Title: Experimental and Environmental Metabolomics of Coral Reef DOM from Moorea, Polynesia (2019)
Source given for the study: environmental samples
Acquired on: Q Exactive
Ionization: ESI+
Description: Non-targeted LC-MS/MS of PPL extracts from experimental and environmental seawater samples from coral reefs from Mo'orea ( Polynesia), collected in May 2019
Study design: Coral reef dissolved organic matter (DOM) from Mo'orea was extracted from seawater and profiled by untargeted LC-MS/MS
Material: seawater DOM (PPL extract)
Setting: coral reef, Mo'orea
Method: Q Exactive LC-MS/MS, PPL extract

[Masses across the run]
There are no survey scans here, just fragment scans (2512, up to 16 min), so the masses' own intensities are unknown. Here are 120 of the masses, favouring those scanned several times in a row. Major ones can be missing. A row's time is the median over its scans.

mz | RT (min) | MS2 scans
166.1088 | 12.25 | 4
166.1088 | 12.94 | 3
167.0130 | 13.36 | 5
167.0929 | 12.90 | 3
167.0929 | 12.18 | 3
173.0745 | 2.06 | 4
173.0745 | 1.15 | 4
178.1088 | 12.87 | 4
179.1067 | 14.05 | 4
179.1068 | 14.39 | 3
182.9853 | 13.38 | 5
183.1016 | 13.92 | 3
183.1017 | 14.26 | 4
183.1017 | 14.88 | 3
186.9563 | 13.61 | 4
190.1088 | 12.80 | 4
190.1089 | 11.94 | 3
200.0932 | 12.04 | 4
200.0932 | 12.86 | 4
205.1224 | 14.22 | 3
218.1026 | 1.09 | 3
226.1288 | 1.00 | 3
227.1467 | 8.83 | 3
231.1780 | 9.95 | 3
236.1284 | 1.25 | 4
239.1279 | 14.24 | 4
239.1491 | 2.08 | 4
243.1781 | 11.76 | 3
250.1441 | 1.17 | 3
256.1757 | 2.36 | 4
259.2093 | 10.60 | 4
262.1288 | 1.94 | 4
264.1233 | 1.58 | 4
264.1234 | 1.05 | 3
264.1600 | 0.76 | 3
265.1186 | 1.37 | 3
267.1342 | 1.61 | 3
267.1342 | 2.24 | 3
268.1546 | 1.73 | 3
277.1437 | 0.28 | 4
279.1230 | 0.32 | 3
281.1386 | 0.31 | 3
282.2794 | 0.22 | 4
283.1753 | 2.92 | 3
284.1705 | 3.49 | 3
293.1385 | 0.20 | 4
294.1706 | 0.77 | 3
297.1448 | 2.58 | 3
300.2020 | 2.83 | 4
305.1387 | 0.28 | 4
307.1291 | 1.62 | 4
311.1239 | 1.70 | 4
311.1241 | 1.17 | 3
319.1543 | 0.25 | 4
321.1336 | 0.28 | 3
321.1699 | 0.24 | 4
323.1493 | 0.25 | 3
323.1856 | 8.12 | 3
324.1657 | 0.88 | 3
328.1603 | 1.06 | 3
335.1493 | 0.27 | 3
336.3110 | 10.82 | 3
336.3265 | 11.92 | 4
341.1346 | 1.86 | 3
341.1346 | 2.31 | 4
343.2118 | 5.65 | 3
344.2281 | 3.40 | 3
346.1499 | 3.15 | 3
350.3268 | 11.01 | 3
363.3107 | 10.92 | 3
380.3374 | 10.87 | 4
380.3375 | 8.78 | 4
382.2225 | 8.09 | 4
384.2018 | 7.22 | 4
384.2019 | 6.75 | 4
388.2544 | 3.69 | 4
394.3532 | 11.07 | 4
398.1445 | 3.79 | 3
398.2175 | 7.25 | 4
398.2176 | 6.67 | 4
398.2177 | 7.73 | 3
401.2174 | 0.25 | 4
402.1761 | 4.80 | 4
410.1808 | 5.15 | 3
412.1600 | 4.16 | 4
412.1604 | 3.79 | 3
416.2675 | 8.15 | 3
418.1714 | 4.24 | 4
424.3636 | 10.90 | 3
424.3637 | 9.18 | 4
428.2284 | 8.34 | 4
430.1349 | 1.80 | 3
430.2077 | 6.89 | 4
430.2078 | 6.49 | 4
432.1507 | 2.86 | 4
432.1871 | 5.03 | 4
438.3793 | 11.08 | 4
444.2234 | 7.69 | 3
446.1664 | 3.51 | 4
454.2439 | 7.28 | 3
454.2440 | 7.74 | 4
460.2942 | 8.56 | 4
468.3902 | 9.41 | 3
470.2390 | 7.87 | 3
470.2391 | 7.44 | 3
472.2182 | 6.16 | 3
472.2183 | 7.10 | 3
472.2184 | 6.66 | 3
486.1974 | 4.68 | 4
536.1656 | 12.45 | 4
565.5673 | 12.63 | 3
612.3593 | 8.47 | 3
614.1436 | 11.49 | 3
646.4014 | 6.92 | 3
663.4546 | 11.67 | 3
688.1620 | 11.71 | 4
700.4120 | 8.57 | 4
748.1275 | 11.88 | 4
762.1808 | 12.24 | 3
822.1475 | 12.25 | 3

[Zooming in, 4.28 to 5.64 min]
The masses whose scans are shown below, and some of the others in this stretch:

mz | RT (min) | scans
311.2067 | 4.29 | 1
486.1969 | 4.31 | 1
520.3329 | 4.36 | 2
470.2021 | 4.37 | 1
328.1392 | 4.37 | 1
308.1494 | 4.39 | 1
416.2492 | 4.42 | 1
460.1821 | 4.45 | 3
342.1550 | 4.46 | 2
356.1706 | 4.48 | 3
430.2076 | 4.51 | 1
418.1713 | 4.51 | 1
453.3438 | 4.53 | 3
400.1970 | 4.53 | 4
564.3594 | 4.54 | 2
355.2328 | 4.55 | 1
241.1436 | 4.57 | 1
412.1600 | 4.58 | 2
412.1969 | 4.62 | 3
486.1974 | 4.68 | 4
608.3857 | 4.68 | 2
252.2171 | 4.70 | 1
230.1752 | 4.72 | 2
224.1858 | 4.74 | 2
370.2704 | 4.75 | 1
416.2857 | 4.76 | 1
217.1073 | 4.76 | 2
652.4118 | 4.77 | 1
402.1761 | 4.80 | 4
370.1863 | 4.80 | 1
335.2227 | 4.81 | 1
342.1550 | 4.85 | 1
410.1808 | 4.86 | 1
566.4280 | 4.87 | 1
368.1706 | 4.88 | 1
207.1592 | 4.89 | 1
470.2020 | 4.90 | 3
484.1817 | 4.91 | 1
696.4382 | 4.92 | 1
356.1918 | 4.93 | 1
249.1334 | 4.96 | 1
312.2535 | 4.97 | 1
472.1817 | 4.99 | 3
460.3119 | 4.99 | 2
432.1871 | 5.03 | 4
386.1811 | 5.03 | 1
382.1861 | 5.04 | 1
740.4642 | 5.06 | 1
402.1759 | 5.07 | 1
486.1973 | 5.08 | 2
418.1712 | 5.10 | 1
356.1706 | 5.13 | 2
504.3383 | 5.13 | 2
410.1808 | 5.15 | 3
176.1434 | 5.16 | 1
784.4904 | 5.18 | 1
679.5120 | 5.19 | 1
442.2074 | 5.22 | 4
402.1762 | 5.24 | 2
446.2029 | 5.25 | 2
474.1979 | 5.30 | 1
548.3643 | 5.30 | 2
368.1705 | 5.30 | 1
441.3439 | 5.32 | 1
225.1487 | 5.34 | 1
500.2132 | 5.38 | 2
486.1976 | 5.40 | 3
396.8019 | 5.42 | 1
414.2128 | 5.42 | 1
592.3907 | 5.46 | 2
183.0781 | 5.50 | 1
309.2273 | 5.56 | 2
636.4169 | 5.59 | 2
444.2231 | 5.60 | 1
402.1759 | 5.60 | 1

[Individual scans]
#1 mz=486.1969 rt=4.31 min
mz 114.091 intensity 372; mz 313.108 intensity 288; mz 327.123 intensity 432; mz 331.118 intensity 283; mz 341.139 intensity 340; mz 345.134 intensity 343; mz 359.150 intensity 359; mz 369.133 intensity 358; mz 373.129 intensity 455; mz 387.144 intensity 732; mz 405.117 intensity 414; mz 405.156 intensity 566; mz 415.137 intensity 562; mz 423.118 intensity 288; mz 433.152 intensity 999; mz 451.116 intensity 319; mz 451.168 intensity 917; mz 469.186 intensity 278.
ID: The ion is C22H32NO11+.
Peak assignments:
  327.123 C19H19O5+
  341.139 C20H21O5+
  345.134 C19H21O6+
  359.150 C20H23O6+
  369.133 C21H21O6+
  373.129 C20H21O7+
  387.144 C21H23O7+
  405.156 C21H25O8+

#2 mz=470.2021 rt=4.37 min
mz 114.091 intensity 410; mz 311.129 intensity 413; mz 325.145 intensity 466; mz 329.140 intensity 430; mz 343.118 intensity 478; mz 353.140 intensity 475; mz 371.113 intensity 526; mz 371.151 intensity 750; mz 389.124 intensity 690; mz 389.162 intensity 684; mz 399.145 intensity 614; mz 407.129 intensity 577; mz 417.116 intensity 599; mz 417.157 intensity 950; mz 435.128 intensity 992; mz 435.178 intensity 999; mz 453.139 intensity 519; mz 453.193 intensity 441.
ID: The ion is C22H32NO10+.

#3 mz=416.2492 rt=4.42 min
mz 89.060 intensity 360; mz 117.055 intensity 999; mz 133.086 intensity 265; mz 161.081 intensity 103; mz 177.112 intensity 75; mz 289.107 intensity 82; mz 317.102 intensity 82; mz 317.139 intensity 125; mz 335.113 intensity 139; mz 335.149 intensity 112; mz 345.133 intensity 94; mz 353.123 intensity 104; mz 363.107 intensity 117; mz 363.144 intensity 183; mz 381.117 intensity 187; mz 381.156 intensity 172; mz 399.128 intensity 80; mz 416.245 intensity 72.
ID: [M+NH4]+ of C17H34O10; a weak lead is COC(=O)COCCOCCOCCOCCOCCOCCOCCO or something close to it.
Candidates for C17H34O10 [M+NH4]+, with the chance of each:
  COC(=O)COCCOCCOCCOCCOCCOCCOCCO, p=0.38
  other, p=0.62
Peak assignments:
  89.060 C4H9O2+
  117.055 C5H9O3+
  133.086 C6H13O3+
  161.081 C7H13O4+
  177.112 C8H17O4+
  416.245 precursor

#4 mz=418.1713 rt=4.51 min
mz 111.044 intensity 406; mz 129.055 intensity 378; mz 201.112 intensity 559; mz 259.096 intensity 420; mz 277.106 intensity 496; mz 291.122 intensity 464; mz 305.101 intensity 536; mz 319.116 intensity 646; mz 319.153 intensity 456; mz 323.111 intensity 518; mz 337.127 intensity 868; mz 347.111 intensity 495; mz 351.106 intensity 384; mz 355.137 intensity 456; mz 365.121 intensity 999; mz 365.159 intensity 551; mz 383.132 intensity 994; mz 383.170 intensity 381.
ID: The ion is C18H28NO10+. This scan alone may not settle the call.

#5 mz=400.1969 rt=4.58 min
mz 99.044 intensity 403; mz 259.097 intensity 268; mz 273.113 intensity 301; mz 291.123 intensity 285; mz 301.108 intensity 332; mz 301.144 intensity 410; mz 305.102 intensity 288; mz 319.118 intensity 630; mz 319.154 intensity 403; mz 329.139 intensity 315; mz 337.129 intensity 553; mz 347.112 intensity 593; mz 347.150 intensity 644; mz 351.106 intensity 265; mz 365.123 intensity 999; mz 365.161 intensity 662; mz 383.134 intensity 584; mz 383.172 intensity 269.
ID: Ion C19H30NO8+, likely [M+NH4]+ of C19H26O8; structure open.
Peak assignments:
  99.044 C5H7O2+
  273.113 C16H17O4+
  291.123 C16H19O5+
  301.108 C17H17O5+
  301.144 C18H21O4+
  305.102 C16H17O6+
  319.118 C17H19O6+
  319.154 C18H23O5+
  329.139 C19H21O5+
  337.129 C17H21O7+
  347.150 C19H23O6+
  365.161 C19H25O7+
  383.172 C19H27O8+

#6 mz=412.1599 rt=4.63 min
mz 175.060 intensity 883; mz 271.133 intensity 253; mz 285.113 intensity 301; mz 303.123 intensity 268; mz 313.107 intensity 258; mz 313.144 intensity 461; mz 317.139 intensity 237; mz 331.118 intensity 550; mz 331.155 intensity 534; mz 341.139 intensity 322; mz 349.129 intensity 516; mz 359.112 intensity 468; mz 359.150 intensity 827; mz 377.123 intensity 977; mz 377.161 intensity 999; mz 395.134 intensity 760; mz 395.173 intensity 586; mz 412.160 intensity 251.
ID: Ion C19H26NO9+, likely [M+NH4]+ of C19H22O9; structure open.
Peak assignments:
  175.060 C7H11O5+
  271.133 C17H19O3+
  285.113 C17H17O4+
  303.123 C17H19O5+
  313.107 C18H17O5+
  317.139 C18H21O5+
  331.118 C18H19O6+
  349.129 C18H21O7+
  359.112 C19H19O7+
  377.123 C19H21O8+
  395.134 C19H23O9+
  412.160 precursor

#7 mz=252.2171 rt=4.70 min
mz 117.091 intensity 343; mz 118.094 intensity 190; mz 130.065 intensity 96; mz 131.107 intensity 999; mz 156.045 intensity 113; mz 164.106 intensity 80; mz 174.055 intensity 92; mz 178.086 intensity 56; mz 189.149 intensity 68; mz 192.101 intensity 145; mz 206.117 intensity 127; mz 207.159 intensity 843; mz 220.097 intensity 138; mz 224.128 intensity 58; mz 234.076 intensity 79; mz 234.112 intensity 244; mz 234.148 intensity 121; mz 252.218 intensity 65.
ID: Ion C12H30NO4+, likely [M+NH4]+ of C12H26O4; structure open. Likely class: Organooxygen compounds.
Peak assignments:
  117.091 C6H13O2+
  131.107 C7H15O2+
  189.149 C10H21O3+
  207.159 C10H23O4+
  252.218 precursor

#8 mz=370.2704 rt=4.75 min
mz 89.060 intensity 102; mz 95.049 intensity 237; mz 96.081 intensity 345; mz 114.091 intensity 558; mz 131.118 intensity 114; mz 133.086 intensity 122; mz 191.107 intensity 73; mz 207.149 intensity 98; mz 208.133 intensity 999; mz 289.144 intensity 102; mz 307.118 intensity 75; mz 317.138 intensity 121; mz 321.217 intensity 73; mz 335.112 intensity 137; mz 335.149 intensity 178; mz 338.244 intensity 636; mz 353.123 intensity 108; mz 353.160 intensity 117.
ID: Ion C19H36N3O4+, likely [M+H]+ of C19H35N3O4; structure open.
Peak assignments:
  95.049 C6H7O+
  96.081 C6H10N+
  114.091 C6H12NO+
  131.118 C6H15N2O+
  191.107 C12H15O2+
  207.149 C12H19N2O+
  208.133 C12H18NO2+
  321.217 C18H29N2O3+
  338.244 C18H32N3O3+

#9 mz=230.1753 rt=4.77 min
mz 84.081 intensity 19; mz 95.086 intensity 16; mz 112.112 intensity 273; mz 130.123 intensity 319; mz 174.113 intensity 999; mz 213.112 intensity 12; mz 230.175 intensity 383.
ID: [M+H]+ of C12H23NO3, probably Icaridin, CCC(C)OC(=O)N1CCCCC1CCO. Likely class: Piperidines.
Candidates for C12H23NO3 [M+H]+, with the chance of each:
  Icaridin, CCC(C)OC(=O)N1CCCCC1CCO, p=0.81
  other, p=0.19
Peak assignments:
  112.112 C7H14N+
  130.123 C7H16NO+ (*N1CCCCC1CCO)
  174.113 C8H16NO3+ (*OC(=O)N1CCCCC1CCO)
  230.175 precursor

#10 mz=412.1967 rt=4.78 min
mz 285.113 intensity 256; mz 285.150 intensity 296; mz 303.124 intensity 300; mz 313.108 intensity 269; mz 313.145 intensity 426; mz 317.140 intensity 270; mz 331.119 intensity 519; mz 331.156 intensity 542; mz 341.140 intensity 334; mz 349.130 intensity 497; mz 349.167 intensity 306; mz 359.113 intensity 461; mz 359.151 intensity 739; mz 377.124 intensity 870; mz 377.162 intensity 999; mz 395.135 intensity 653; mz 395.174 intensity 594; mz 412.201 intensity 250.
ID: Ion C20H30NO8+, likely [M+NH4]+ of C20H26O8; structure open.

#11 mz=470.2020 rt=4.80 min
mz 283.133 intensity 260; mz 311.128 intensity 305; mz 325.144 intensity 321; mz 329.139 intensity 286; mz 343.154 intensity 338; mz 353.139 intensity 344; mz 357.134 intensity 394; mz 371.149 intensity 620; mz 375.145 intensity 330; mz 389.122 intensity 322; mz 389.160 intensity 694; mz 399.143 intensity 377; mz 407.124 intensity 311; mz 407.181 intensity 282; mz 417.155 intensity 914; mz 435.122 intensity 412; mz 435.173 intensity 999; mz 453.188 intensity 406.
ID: Ion C22H32NO10+, likely [M+NH4]+ of C22H28O10; structure open.
Peak assignments:
  311.128 C19H19O4+
  325.144 C20H21O4+
  329.139 C19H21O5+
  343.154 C20H23O5+
  353.139 C21H21O5+
  357.134 C20H21O6+
  371.149 C21H23O6+
  375.145 C20H23O7+
  389.160 C21H25O7+
  399.143 C22H23O7+
  417.155 C22H25O8+

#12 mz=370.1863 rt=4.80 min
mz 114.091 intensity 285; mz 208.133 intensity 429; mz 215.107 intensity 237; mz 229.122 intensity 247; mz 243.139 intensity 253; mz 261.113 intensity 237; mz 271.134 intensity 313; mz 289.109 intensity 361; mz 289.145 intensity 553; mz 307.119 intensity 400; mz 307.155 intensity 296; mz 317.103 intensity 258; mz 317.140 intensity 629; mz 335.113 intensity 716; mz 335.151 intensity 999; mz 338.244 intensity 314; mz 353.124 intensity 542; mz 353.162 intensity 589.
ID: The ion is C18H28NO7+.
Peak assignments:
  208.133 C12H18NO2+
  229.122 C15H17O2+
  243.139 C16H19O2+
  261.113 C15H17O4+
  271.134 C17H19O3+
  289.145 C17H21O4+
  307.119 C16H19O6+
  307.155 C17H23O5+
  317.140 C18H21O5+

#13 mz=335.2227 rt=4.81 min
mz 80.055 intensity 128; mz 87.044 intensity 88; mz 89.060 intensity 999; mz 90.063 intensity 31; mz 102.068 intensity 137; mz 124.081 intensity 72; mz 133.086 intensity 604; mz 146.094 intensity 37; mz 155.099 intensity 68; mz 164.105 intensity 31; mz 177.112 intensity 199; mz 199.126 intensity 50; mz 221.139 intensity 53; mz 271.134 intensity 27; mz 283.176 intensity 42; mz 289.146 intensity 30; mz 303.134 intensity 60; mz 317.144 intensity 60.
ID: Ion C20H31O4+, likely [M+H]+ of C20H30O4; structure open.
Candidates for C20H30O4 [M+H]+, with the chance of each:
  Prostaglandin J2, CCCCCC(O)C=CC1C(=O)C=CC1CC=CCCCC(=O)O, p=0.27
  other, p=0.73
Peak assignments:
  87.044 C4H7O2+

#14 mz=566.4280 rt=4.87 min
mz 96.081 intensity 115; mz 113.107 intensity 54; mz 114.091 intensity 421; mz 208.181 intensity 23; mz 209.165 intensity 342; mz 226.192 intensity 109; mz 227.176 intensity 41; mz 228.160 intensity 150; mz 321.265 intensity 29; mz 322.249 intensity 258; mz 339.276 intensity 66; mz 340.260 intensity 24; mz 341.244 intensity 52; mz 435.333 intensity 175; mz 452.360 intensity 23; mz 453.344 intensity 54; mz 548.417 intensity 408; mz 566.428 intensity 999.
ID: [M+H]+ of C30H55N5O5; best candidate, uncertain: O=C1CCCCCNC(=O)CCCCCNC(=O)CCCCCNC(=O)CCCCCNC(=O)CCCCCN1.
Candidates for C30H55N5O5 [M+H]+, with the chance of each:
  O=C1CCCCCNC(=O)CCCCCNC(=O)CCCCCNC(=O)CCCCCNC(=O)CCCCCN1, p=0.58
  other, p=0.42
Peak assignments:
  96.081 C6H10N+
  113.107 C6H13N2+
  114.091 C6H12NO+
  208.181 C12H22N3+
  209.165 C12H21N2O+
  226.192 C12H24N3O+
  227.176 C12H23N2O2+
  228.160 C12H22NO3+
  321.265 C18H33N4O+
  322.249 C18H32N3O2+
  339.276 C18H35N4O2+
  340.260 C18H34N3O3+
  341.244 C18H33N2O4+
  435.333 C24H43N4O3+
  452.360 C24H46N5O3+
  453.344 C24H45N4O4+
  548.417 C30H54N5O4+
  566.428 precursor

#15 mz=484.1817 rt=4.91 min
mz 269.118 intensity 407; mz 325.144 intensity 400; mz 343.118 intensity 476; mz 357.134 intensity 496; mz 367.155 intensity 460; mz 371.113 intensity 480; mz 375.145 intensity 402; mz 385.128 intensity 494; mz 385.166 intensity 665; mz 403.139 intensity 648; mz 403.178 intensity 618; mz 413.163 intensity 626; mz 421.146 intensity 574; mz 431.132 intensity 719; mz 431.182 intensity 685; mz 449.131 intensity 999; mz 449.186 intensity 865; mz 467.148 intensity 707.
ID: Ion C22H30NO11+, likely [M+NH4]+ of C22H26O11; structure open.
Peak assignments:
  269.118 C17H17O3+
  325.144 C20H21O4+
  343.118 C19H19O6+
  357.134 C20H21O6+
  371.113 C20H19O7+
  375.145 C20H23O7+
  385.128 C21H21O7+
  403.139 C21H23O8+

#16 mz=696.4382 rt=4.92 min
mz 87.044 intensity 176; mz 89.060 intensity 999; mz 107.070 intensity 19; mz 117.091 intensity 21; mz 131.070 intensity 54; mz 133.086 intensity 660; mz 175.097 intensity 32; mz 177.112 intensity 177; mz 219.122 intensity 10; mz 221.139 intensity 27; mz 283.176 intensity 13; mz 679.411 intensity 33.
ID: [M+NH4]+ of C30H62O16, probably HO-PEG15-OH, OCCOCCOCCOCCOCCOCCOCCOCCOCCOCCOCCOCCOCCOCCOCCO.
Candidates for C30H62O16 [M+NH4]+, with the chance of each:
  HO-PEG15-OH, OCCOCCOCCOCCOCCOCCOCCOCCOCCOCCOCCOCCOCCOCCOCCO, p=0.89
  other, p=0.11
Peak assignments:
  87.044 C4H7O2+
  89.060 C4H9O2+ (*CCOCCO)
  131.070 C6H11O3+
  133.086 C6H13O3+ (*CCOCCOCCO)
  177.112 C8H17O4+ (*CCOCCOCCOCCO)

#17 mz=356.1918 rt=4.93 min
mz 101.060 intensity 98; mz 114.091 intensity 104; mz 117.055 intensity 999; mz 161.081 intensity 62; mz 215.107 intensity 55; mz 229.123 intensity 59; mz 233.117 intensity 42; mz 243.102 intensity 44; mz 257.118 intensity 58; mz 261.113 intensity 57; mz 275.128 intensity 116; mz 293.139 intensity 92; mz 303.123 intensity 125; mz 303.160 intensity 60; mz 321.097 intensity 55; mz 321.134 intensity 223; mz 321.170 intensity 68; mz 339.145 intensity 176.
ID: [M+NH4]+ of C14H26O9; a weak lead is COC(=O)COCCOCCOCCOCCOCC(=O)OC or something close to it.
Candidates for C14H26O9 [M+NH4]+, with the chance of each:
  COC(=O)COCCOCCOCCOCCOCC(=O)OC, p=0.08
  O=C(O)CCOCCOCCOCCOCCOCCC(=O)O, p=0.05
  other, p=0.87
Peak assignments:
  101.060 C5H9O2+
  117.055 C5H9O3+
  161.081 C7H13O4+

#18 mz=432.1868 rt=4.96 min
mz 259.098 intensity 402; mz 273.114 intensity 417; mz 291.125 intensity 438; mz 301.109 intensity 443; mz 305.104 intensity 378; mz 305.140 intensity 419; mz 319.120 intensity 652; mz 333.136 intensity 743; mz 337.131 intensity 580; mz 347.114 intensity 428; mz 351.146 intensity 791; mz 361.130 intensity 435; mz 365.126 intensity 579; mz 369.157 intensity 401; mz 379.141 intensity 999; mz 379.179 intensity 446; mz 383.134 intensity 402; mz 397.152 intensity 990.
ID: The ion is C19H30NO10+. Another ion of the same compound would help confirm this.

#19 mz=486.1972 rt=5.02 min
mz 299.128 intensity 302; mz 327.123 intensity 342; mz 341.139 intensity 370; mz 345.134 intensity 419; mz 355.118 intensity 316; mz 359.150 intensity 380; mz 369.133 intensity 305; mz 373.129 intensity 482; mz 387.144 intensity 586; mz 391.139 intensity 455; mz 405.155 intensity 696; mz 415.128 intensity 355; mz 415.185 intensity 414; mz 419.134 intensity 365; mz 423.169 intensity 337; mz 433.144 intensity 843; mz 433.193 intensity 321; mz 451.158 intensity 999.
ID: The ion is C22H32NO11+.
Peak assignments:
  327.123 C19H19O5+
  341.139 C20H21O5+
  345.134 C19H21O6+
  355.118 C20H19O6+
  359.150 C20H23O6+
  369.133 C21H21O6+
  373.129 C20H21O7+
  387.144 C21H23O7+
  391.139 C20H23O8+
  405.155 C21H25O8+
  415.185 C19H29NO9+•
  419.134 C21H23O9+

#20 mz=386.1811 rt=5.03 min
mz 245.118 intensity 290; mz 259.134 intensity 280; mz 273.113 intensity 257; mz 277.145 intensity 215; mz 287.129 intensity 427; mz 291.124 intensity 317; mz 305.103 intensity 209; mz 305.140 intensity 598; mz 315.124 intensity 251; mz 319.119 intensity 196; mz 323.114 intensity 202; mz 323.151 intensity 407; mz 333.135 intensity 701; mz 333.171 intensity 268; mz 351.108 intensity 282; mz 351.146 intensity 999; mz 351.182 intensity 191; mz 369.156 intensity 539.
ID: Ion C18H28NO8+, likely [M+NH4]+ of C18H24O8; structure open.

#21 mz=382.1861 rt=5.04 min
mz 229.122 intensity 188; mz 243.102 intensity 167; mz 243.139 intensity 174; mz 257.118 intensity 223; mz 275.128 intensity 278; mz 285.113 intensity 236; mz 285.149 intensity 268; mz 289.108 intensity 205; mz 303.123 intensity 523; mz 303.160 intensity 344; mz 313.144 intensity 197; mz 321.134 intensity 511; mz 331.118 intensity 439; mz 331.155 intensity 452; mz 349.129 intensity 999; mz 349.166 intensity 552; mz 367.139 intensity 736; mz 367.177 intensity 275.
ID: Ion formula probably C19H28NO7+.
Peak assignments:
  229.122 C15H17O2+
  243.139 C16H19O2+
  257.118 C16H17O3+
  275.128 C16H19O4+
  285.113 C17H17O4+
  285.149 C18H21O3+
  289.108 C16H17O5+
  303.123 C17H19O5+
  303.160 C18H23O4+
  321.134 C17H21O6+

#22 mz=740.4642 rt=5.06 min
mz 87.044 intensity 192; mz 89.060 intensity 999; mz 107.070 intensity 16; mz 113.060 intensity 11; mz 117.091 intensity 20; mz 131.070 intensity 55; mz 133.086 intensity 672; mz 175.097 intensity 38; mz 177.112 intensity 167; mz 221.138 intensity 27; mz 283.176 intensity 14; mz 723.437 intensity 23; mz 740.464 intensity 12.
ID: [M+NH4]+ of C32H66O17, probably HO-PEG16-OH, OCCOCCOCCOCCOCCOCCOCCOCCOCCOCCOCCOCCOCCOCCOCCOCCO. Likely class: Organooxygen compounds.
Candidates for C32H66O17 [M+NH4]+, with the chance of each:
  HO-PEG16-OH, OCCOCCOCCOCCOCCOCCOCCOCCOCCOCCOCCOCCOCCOCCOCCOCCO, p=0.84
  other, p=0.16
Peak assignments:
  87.044 C4H7O2+
  89.060 C4H9O2+ (*CCOCCO)
  131.070 C6H11O3+
  133.086 C6H13O3+ (*CCOCCOCCO)
  177.112 C8H17O4+ (*CCOCCOCCOCCO)
  740.464 precursor

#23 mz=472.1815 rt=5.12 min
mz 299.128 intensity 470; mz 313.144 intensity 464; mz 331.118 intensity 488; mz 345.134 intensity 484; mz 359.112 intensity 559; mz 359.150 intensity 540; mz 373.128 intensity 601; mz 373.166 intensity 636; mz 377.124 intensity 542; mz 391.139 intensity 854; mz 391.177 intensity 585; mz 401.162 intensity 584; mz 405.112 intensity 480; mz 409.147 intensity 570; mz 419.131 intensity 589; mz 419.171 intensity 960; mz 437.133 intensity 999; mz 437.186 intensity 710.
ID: Ion C21H30NO11+, likely [M+NH4]+ of C21H26O11; structure open.
Peak assignments:
  299.128 C18H19O4+
  313.144 C19H21O4+
  331.118 C18H19O6+
  345.134 C19H21O6+
  359.112 C19H19O7+
  359.150 C20H23O6+
  373.128 C20H21O7+
  377.124 C19H21O8+
  391.139 C20H23O8+

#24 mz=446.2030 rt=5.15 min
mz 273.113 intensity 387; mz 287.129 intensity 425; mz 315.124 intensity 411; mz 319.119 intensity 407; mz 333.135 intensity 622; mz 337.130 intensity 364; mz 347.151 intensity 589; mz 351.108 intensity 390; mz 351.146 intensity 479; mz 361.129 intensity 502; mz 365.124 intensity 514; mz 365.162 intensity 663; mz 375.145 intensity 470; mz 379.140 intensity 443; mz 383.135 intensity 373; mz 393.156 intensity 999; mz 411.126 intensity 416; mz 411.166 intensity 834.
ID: Ion C20H32NO10+, likely [M+NH4]+ of C20H28O10; structure open.
Peak assignments:
  287.129 C17H19O4+
  315.124 C18H19O5+
  319.119 C17H19O6+
  351.108 C17H19O8+
  361.129 C19H21O7+
  365.124 C18H21O8+
  375.145 C20H23O7+
  379.140 C19H23O8+
  383.135 C18H23O9+
  393.156 C20H25O8+
  411.166 C20H27O9+

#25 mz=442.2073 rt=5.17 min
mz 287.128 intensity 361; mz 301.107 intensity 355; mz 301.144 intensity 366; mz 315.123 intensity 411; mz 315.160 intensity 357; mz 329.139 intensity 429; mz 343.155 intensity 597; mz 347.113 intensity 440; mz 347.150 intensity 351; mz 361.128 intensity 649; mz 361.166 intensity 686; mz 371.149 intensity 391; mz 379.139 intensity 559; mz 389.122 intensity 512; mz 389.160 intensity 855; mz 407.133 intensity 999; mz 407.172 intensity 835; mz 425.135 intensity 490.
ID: Ion C21H32NO9+, likely [M+NH4]+ of C21H28O9; structure open.
Peak assignments:
  301.144 C18H21O4+
  315.123 C18H19O5+
  315.160 C19H23O4+
  329.139 C19H21O5+
  343.155 C20H23O5+
  347.113 C18H19O7+
  347.150 C19H23O6+
  361.128 C19H21O7+
  361.166 C20H25O6+
  371.149 C21H23O6+
  379.139 C19H23O8+
  389.160 C21H25O7+
  407.172 C21H27O8+

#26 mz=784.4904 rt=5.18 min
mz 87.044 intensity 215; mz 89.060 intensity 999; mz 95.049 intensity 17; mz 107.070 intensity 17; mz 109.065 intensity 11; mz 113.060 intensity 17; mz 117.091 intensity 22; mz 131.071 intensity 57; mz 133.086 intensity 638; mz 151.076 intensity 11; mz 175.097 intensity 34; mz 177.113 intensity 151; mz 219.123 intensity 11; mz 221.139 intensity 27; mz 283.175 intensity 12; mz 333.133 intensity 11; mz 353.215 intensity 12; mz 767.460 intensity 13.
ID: [M+NH4]+ of C34H70O18, probably HO-PEG17-OH, OCCOCCOCCOCCOCCOCCOCCOCCOCCOCCOCCOCCOCCOCCOCCOCCOCCO.
Candidates for C34H70O18 [M+NH4]+, with the chance of each:
  HO-PEG17-OH, OCCOCCOCCOCCOCCOCCOCCOCCOCCOCCOCCOCCOCCOCCOCCOCCOCCO, p=0.87
  other, p=0.13
Peak assignments:
  87.044 C4H7O2+
  89.060 C4H9O2+ (*CCOCCO)
  131.071 C6H11O3+
  133.086 C6H13O3+ (*CCOCCOCCO)
  177.113 C8H17O4+ (*CCOCCOCCOCCO)

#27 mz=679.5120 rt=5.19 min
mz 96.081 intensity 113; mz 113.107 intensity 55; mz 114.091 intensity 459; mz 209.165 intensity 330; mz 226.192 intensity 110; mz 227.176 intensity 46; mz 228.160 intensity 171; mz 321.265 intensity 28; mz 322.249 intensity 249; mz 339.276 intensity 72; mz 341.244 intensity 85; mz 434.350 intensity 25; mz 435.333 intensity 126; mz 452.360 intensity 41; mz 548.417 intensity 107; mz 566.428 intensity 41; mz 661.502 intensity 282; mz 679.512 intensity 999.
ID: Ion formula probably C36H67N6O6+. This scan alone may not settle the call.
Peak assignments:
  96.081 C6H10N+
  113.107 C6H13N2+
  114.091 C6H12NO+
  209.165 C12H21N2O+
  226.192 C12H24N3O+
  227.176 C12H23N2O2+
  228.160 C12H22NO3+
  321.265 C18H33N4O+
  322.249 C18H32N3O2+
  339.276 C18H35N4O2+
  341.244 C18H33N2O4+
  435.333 C24H43N4O3+
  452.360 C24H46N5O3+
  548.417 C30H54N5O4+
  566.428 C30H56N5O5+
  661.502 C36H65N6O5+
  679.512 precursor

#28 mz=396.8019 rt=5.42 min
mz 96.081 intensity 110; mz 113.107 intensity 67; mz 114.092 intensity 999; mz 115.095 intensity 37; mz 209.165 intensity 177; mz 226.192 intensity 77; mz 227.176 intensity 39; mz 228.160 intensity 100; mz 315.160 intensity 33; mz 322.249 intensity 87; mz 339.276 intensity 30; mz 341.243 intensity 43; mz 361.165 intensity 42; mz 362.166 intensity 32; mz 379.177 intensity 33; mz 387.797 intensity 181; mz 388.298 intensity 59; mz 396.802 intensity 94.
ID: Low-mass fragments fit 114.092 C6H12NO+, 113.107 C6H13N2+, 96.081 C6H10N+.

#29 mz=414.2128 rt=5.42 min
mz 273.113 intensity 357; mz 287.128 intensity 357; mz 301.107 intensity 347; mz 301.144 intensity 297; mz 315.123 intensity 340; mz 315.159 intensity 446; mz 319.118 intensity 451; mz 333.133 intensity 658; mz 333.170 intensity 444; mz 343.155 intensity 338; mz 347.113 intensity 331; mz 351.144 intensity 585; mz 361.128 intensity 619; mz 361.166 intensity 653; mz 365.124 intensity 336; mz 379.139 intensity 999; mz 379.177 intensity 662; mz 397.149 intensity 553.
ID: The ion is C20H32NO8+.
Peak assignments:
  287.128 C17H19O4+
  301.107 C17H17O5+
  301.144 C18H21O4+
  315.123 C18H19O5+
  315.159 C19H23O4+
  319.118 C17H19O6+
  333.133 C18H21O6+
  333.170 C19H25O5+
  343.155 C20H23O5+
  351.144 C18H23O7+
  361.166 C20H25O6+
  379.177 C20H27O7+

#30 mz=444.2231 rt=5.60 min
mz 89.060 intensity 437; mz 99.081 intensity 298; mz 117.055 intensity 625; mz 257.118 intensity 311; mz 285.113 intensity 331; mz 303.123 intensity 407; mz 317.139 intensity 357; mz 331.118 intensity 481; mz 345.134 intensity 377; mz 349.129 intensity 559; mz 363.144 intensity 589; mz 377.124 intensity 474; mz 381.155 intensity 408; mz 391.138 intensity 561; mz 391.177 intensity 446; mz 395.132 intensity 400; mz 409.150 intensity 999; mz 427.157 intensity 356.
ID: Ion C21H34NO9+, likely [M+NH4]+ of C21H30O9; structure open.
Peak assignments:
  89.060 C4H9O2+
  99.081 C6H11O+
  117.055 C5H9O3+
  317.139 C18H21O5+
  331.118 C18H19O6+
  345.134 C19H21O6+
  349.129 C18H21O7+
  363.144 C19H23O7+
  381.155 C19H25O8+

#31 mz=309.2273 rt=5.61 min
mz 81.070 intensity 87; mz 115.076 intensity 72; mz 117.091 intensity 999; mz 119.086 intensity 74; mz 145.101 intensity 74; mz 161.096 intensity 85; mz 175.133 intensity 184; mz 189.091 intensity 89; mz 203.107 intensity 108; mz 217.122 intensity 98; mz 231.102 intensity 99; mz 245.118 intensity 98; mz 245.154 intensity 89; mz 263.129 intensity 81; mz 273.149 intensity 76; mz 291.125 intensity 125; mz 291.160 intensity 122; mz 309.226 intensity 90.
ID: Ion C15H33O6+, likely [M+H]+ of C15H32O6; structure open.
Candidates for C15H32O6 [M+H]+, with the chance of each:
  PPG (5), CC(O)COC(C)COC(C)COC(C)COC(C)CO, p=0.31
  CC(O)COC(C)COCC(C)OCC(C)OCC(C)O, p=0.08
  CC(O)COCC(C)OC(C)COCC(C)OC(C)CO, p=0.07
  other, p=0.54
Peak assignments:
  81.070 C6H9+
  115.076 C6H11O2+
  117.091 C6H13O2+
  119.086 C9H11+
  145.101 C11H13+
  161.096 C11H13O+
  175.133 C9H19O3+
  309.226 precursor

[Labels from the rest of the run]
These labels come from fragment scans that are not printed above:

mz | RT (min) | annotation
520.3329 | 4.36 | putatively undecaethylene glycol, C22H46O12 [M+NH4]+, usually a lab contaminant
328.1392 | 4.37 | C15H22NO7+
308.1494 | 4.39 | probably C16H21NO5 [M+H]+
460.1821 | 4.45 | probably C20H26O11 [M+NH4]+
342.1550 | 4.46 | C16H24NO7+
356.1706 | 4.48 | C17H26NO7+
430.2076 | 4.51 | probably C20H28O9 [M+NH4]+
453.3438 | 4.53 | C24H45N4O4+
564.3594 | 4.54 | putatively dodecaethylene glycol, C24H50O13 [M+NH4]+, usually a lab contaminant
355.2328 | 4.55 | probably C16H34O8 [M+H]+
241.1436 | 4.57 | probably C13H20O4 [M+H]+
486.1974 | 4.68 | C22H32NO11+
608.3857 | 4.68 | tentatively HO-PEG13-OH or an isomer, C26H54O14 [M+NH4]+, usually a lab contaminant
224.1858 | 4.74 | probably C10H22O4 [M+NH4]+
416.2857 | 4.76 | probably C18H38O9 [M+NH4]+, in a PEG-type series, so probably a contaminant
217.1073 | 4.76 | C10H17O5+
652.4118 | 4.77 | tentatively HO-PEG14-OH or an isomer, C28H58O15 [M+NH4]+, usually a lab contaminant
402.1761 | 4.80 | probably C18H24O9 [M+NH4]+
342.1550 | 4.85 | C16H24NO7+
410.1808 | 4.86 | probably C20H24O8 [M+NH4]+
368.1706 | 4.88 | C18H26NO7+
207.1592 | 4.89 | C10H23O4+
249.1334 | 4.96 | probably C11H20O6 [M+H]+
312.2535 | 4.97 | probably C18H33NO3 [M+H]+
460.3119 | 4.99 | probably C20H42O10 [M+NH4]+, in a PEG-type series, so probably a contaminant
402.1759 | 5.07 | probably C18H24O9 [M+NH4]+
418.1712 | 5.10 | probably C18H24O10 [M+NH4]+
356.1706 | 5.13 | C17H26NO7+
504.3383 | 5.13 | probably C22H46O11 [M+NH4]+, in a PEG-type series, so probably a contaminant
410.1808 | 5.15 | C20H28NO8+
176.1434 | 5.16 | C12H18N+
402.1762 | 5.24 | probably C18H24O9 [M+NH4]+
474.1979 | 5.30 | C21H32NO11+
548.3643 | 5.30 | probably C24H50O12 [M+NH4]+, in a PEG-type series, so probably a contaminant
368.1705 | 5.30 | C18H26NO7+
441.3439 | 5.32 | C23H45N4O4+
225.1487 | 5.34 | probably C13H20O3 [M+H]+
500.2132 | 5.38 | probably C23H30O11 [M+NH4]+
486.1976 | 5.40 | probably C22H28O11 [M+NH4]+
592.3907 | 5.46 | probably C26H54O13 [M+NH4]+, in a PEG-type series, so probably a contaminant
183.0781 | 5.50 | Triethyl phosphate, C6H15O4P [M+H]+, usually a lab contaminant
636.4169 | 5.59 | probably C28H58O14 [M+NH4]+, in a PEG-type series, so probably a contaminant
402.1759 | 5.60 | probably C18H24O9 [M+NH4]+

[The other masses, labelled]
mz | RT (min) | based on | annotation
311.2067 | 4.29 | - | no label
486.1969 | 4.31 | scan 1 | C22H32NO11+
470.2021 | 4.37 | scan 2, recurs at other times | probably C22H32NO10+ (perhaps background, or a peak's tail)
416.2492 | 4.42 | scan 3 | tentatively COC(=O)COCCOCCOCCOCCOCCOCCOCCO or an isomer, C17H34O10 [M+NH4]+, usually a lab contaminant
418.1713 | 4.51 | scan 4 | probably C18H28NO10+
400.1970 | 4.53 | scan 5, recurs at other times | probably C19H26O8 [M+NH4]+ (perhaps background, or a peak's tail)
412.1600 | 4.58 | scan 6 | probably C19H22O9 [M+NH4]+
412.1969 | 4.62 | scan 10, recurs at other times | probably C20H26O8 [M+NH4]+ (perhaps background, or a peak's tail)
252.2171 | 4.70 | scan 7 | probably C12H26O4 [M+NH4]+
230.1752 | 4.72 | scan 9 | likely Icaridin, C12H23NO3 [M+H]+
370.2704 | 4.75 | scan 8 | probably C19H35N3O4 [M+H]+
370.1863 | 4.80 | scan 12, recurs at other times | C18H28NO7+ (perhaps background, or a peak's tail)
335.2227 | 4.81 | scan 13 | probably C20H30O4 [M+H]+
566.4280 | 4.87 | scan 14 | tentatively O=C1CCCCCNC(=O)CCCCCNC(=O)CCCCCNC(=O)CCCCCNC(=O)CCCCCN1, C30H55N5O5 [M+H]+, usually a lab contaminant
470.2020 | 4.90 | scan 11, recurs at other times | probably C22H28O10 [M+NH4]+ (perhaps background, or a peak's tail)
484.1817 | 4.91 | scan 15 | probably C22H26O11 [M+NH4]+
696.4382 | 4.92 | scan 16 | likely HO-PEG15-OH, C30H62O16 [M+NH4]+, usually a lab contaminant
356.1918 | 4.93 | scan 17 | tentatively COC(=O)COCCOCCOCCOCCOCC(=O)OC or an isomer, C14H26O9 [M+NH4]+, usually a lab contaminant
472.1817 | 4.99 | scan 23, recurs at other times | probably C21H26O11 [M+NH4]+ (perhaps background, or a peak's tail)
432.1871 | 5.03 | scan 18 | probably C19H30NO10+
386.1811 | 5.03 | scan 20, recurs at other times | probably C18H24O8 [M+NH4]+ (perhaps background, or a peak's tail)
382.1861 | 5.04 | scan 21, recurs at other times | tentatively C19H28NO7+ (perhaps background, or a peak's tail)
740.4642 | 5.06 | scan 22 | likely HO-PEG16-OH, C32H66O17 [M+NH4]+, usually a lab contaminant
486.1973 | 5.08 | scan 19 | C22H32NO11+
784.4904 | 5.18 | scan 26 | likely HO-PEG17-OH, C34H70O18 [M+NH4]+, usually a lab contaminant
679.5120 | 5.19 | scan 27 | tentatively C36H67N6O6+
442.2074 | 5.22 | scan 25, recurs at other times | probably C21H28O9 [M+NH4]+ (perhaps background, or a peak's tail)
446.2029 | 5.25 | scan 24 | probably C20H28O10 [M+NH4]+
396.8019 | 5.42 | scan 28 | no label
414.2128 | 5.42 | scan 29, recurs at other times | C20H32NO8+ (perhaps background, or a peak's tail)
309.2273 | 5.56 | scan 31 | probably C15H32O6 [M+H]+
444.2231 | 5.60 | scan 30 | probably C21H30O9 [M+NH4]+